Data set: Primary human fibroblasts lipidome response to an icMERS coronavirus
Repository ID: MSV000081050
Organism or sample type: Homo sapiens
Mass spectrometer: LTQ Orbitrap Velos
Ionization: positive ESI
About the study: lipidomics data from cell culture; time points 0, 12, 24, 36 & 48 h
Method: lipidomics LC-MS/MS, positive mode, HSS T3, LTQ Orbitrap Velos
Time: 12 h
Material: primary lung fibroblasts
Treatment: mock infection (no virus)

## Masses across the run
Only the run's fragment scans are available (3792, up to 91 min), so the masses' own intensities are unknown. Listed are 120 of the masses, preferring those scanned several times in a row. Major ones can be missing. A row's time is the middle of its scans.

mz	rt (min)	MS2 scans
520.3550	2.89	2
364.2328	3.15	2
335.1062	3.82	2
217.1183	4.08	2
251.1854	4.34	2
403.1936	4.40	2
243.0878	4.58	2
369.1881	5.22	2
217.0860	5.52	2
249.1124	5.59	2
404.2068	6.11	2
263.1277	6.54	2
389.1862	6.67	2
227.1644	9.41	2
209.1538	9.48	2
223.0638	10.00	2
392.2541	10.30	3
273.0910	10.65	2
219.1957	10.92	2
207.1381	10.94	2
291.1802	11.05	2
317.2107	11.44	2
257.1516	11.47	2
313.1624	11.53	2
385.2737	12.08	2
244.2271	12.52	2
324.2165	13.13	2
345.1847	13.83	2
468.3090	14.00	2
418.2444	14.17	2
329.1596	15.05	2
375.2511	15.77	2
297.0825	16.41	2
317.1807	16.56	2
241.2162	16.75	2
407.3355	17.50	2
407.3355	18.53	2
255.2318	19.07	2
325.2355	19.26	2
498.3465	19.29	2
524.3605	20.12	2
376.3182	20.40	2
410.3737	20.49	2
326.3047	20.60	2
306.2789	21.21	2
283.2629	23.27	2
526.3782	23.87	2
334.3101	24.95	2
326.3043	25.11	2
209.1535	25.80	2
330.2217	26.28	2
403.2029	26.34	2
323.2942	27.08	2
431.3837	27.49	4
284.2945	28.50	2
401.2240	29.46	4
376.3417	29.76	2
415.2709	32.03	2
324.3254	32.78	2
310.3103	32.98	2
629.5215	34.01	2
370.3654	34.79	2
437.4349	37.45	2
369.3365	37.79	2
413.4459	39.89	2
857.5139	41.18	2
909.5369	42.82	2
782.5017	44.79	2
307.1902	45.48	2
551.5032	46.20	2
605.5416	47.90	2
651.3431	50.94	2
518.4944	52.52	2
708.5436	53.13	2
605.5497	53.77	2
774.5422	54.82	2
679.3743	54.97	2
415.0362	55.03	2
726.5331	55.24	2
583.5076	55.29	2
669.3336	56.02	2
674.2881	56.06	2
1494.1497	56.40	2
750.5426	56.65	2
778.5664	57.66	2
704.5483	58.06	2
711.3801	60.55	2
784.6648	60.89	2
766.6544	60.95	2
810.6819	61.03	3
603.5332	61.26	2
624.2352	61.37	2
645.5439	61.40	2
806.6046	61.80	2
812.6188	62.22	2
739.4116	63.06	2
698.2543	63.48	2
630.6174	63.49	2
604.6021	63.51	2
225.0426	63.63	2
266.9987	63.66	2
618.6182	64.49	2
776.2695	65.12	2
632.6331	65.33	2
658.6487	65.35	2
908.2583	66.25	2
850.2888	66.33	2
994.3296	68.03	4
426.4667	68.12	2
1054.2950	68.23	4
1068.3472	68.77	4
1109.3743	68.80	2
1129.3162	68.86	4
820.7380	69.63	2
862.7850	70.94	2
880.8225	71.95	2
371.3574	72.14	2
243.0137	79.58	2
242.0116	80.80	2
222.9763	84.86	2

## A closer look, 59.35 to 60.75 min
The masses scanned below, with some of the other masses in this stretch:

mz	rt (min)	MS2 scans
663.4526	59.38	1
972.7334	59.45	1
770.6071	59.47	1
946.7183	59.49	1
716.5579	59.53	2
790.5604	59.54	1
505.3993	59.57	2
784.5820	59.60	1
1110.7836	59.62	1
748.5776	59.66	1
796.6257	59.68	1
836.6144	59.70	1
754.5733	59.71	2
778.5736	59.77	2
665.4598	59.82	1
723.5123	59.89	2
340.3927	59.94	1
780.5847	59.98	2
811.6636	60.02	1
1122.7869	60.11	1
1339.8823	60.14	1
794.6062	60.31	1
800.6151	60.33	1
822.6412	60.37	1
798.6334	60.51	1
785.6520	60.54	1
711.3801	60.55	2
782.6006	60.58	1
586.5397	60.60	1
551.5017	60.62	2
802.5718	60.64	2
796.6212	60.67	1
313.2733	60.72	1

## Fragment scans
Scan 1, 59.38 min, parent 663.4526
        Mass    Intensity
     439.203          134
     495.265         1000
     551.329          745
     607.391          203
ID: [M+H]+ of C42H63O4P, probably Tris(2,4-di-tert-butylphenyl)phosphate, CC(C)(C)c1ccc(OP(=O)(Oc2ccc(C(C)(C)C)cc2C(C)(C)C)Oc2ccc(C(C)(C)C)cc2C(C)(C)C)c(C(C)(C)C)c1. Estimated probability 0.80.
Ranked candidates for C42H63O4P [M+H]+:
  0.80 Tris(2,4-di-tert-butylphenyl)phosphate, CC(C)(C)c1ccc(OP(=O)(Oc2ccc(C(C)(C)C)cc2C(C)(C)C)Oc2ccc(C(C)(C)C)cc2C(C)(C)C)c(C(C)(C)C)c1
  0.04 tris(3,5-ditert-butylphenyl) phosphate, CC(C)(C)c1cc(OP(=O)(Oc2cc(C(C)(C)C)cc(C(C)(C)C)c2)Oc2cc(C(C)(C)C)cc(C(C)(C)C)c2)cc(C(C)(C)C)c1
  0.16 not listed
Peak assignments:
  607.391 = C38H56O4P+ loss of C4H8
  551.329 = C34H48O4P+
  495.265 = C30H40O4P+
  439.203 = C26H32O4P+

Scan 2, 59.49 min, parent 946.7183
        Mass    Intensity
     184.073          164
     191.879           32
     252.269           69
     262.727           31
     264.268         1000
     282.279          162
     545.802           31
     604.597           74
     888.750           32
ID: Likely formula C52H99NO13 ([M+H]+, ion C52H100NO13+). Estimated probability 1.00.
Peak assignments:
  282.279 = C18H36NO+
  264.268 = C18H34N+
  252.269 = C17H34N+

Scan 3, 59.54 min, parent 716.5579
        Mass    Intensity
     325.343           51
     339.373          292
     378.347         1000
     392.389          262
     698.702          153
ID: The ion is C40H79NO7P+. A better scan would help confirm this.

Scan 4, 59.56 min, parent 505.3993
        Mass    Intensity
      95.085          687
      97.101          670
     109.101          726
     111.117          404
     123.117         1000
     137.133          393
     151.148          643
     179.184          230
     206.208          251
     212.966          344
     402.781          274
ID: Ion formula probably C30H53N2O4+. A better scan would help confirm this. Estimated probability 0.69.
Peak assignments:
  151.148 = C11H19+
  137.133 = C10H17+
  123.117 = C9H15+
  111.117 = C8H15+
  109.101 = C8H13+
  97.101 = C7H13+
  95.085 = C7H11+

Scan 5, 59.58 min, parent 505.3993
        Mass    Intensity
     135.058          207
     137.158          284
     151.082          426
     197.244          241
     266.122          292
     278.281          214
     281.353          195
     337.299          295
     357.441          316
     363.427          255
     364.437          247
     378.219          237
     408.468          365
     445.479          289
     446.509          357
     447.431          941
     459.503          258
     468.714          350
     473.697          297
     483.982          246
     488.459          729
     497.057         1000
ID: Ion formula probably C30H53N2O4+. A better scan would help confirm this. Some main peaks are unassigned, so the spectrum may be mixed.

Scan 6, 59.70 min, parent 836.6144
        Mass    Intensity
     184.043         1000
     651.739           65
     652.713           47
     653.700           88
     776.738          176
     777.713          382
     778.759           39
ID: Ion formula probably C48H87NO8P+. Estimated probability 0.65.

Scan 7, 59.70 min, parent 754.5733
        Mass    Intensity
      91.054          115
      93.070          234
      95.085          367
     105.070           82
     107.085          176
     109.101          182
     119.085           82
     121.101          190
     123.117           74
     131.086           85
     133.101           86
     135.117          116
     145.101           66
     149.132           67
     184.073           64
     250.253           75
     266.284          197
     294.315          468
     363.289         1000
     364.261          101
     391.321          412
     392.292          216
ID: The ion is C43H81NO7P+. Estimated probability 1.00.
Peak assignments:
  392.292 = C20H43NO4P+
  391.321 = C25H43O3+
  364.261 = C18H39NO4P+
  363.289 = C23H39O3+
  294.315 = C20H40N+
  266.284 = C18H36N+
  250.253 = C17H32N+
  184.073 = C5H15NO4P+
  149.132 = C11H17+
  145.101 = C11H13+
  135.117 = C10H15+
  133.101 = C10H13+
  131.086 = C10H11+
  123.117 = C9H15+
  121.101 = C9H13+
  119.085 = C9H11+
  109.101 = C8H13+
  107.085 = C8H11+
  105.070 = C8H9+
  95.085 = C7H11+
  93.070 = C7H9+
  91.054 = C7H7+

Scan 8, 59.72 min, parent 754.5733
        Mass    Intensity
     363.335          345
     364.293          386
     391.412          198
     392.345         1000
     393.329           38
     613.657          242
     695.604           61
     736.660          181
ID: Ion formula probably C43H81NO7P+. A better scan would help confirm this.

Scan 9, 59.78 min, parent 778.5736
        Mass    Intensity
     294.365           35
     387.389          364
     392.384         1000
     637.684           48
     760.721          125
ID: The ion is C45H81NO7P+. A better scan would help confirm this. Some main peaks are unassigned, so the spectrum may be mixed.

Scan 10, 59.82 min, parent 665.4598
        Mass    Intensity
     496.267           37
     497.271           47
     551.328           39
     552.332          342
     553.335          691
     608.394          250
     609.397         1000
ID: Ion formula probably C42H64O4P+. What was isolated is the M+2 isotope of that ion.

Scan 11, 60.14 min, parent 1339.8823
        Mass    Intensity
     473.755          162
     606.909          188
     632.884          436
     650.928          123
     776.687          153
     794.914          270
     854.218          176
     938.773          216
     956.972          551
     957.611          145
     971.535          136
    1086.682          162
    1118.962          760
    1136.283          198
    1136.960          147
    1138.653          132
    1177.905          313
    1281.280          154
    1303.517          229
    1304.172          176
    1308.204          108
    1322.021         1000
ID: Ion formula probably C68H127N2O23+. Another ion of the same compound would help confirm this. Some main peaks are unassigned, so the spectrum may be mixed.

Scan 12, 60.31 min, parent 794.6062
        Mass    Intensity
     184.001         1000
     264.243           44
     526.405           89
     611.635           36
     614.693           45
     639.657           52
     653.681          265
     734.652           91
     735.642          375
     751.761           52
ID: Likely formula C46H84NO7P ([M+H]+, ion C46H85NO7P+). A better scan would help confirm this. Estimated probability 0.75.
Peak assignments:
  184.001 = C3H7NO6P+

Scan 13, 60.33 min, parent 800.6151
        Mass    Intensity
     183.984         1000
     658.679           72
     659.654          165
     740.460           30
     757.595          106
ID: Ion formula probably C45H87NO8P+. A better scan would help confirm this. Some main peaks are unassigned, so the spectrum may be mixed.

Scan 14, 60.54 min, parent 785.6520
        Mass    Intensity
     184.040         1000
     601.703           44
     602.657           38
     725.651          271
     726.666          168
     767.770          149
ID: Ion formula probably C45H90N2O6P+. A better scan would help confirm this.

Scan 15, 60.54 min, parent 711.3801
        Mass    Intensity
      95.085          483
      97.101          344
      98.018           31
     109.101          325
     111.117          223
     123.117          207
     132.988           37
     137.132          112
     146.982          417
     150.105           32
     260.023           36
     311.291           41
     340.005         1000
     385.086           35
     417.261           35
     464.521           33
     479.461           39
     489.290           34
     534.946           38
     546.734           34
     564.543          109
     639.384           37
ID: By mass alone: 137.132 C10H17+, 123.117 C9H15+, 111.117 C8H15+, 109.101 C8H13+, 97.101 C7H13+, 95.085 C7H11+.

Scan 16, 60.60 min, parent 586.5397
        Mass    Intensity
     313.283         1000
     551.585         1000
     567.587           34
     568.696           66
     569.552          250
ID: Ion formula probably C35H72NO5+. A better scan would help confirm this. Some main peaks are unassigned, so the spectrum may be mixed.

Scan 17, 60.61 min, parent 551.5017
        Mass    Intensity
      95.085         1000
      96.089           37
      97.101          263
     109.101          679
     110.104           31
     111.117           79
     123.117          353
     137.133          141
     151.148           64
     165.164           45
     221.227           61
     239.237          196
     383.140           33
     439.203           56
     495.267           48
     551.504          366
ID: The ion is C35H67O4+. Estimated probability 1.00. Class: Glycerolipids.
Peak assignments:
  551.504 = precursor
  239.237 = C16H31O+
  221.227 = C16H29+
  165.164 = C12H21+
  151.148 = C11H19+
  137.133 = C10H17+
  123.117 = C9H15+
  111.117 = C8H15+
  109.101 = C8H13+
  97.101 = C7H13+
  95.085 = C7H11+

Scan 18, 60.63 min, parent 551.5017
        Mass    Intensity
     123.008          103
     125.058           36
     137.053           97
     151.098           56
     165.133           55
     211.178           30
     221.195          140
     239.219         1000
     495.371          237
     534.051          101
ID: The ion is C35H67O4+. A better scan would help confirm this. Some main peaks are unassigned, so the spectrum may be mixed.

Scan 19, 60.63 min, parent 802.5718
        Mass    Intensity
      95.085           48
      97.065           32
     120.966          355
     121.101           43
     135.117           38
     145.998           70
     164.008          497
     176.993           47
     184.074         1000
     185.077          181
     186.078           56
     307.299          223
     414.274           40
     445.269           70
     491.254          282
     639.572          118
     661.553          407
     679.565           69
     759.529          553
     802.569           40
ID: Ion formula probably C45H82NNaO7P+. Estimated probability 0.88.
Peak assignments:
  802.569 = precursor
  759.529 = C43H77NaO7P+ loss of C2H5N
  639.572 = C43H75O3+
  491.254 = C25H41NaO6P+
  307.299 = C21H39O+
  176.993 = C3H7NaO5P+
  164.008 = C2H8NNaO4P+
  145.998 = C2H6NNaO3P+
  121.101 = C9H13+
  95.085 = C7H11+

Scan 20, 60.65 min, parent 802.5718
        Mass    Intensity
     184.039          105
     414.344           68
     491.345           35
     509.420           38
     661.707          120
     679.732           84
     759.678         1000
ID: Ion formula probably C45H82NNaO7P+. A better scan would help confirm this. Some main peaks are unassigned, so the spectrum may be mixed.

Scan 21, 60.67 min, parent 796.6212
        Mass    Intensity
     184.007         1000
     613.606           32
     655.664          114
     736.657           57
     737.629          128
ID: Ion formula probably C46H87NO7P+. Estimated probability 0.64.
Peak assignments:
  655.664 = C45H85NO+•

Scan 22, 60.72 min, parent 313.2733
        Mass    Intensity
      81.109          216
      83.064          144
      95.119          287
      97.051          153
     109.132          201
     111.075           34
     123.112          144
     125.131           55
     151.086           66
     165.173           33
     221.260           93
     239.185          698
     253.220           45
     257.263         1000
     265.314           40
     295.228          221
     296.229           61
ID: The ion is C19H37O3+. A better scan would help confirm this. Some main peaks are unassigned, so the spectrum may be mixed.

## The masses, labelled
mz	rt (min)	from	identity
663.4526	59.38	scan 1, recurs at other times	likely Tris(2,4-di-tert-butylphenyl)phosphate, C42H63O4P [M+H]+, usually a lab contaminant (perhaps background, or a peak's tail)
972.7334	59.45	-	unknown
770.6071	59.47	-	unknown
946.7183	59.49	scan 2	probably C52H99NO13 [M+H]+
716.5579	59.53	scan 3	probably C40H79NO7P+
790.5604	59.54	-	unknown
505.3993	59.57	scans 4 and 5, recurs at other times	tentatively C30H53N2O4+ (perhaps background, or a peak's tail)
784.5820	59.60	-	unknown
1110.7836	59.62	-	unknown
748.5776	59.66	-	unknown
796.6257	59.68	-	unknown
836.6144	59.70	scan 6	tentatively C48H87NO8P+
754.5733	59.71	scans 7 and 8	C43H81NO7P+
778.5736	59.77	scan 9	probably C45H81NO7P+ (the spectrum may be mixed)
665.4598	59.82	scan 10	perhaps an isotope peak of C42H64O4P+
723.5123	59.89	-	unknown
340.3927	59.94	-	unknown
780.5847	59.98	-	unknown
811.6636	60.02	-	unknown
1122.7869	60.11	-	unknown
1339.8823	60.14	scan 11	tentatively C68H127N2O23+ (the spectrum may be mixed)
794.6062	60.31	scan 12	probably C46H84NO7P [M+H]+
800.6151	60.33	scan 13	tentatively C45H87NO8P+ (the spectrum may be mixed)
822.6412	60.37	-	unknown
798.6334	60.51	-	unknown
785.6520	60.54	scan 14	tentatively C45H90N2O6P+
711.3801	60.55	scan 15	unknown
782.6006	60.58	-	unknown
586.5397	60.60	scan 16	tentatively C35H72NO5+ (the spectrum may be mixed)
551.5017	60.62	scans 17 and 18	C35H67O4+
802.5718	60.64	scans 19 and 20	tentatively C45H82NNaO7P+
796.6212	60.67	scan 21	tentatively C46H87NO7P+
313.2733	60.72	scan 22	probably C19H37O3+ (the spectrum may be mixed)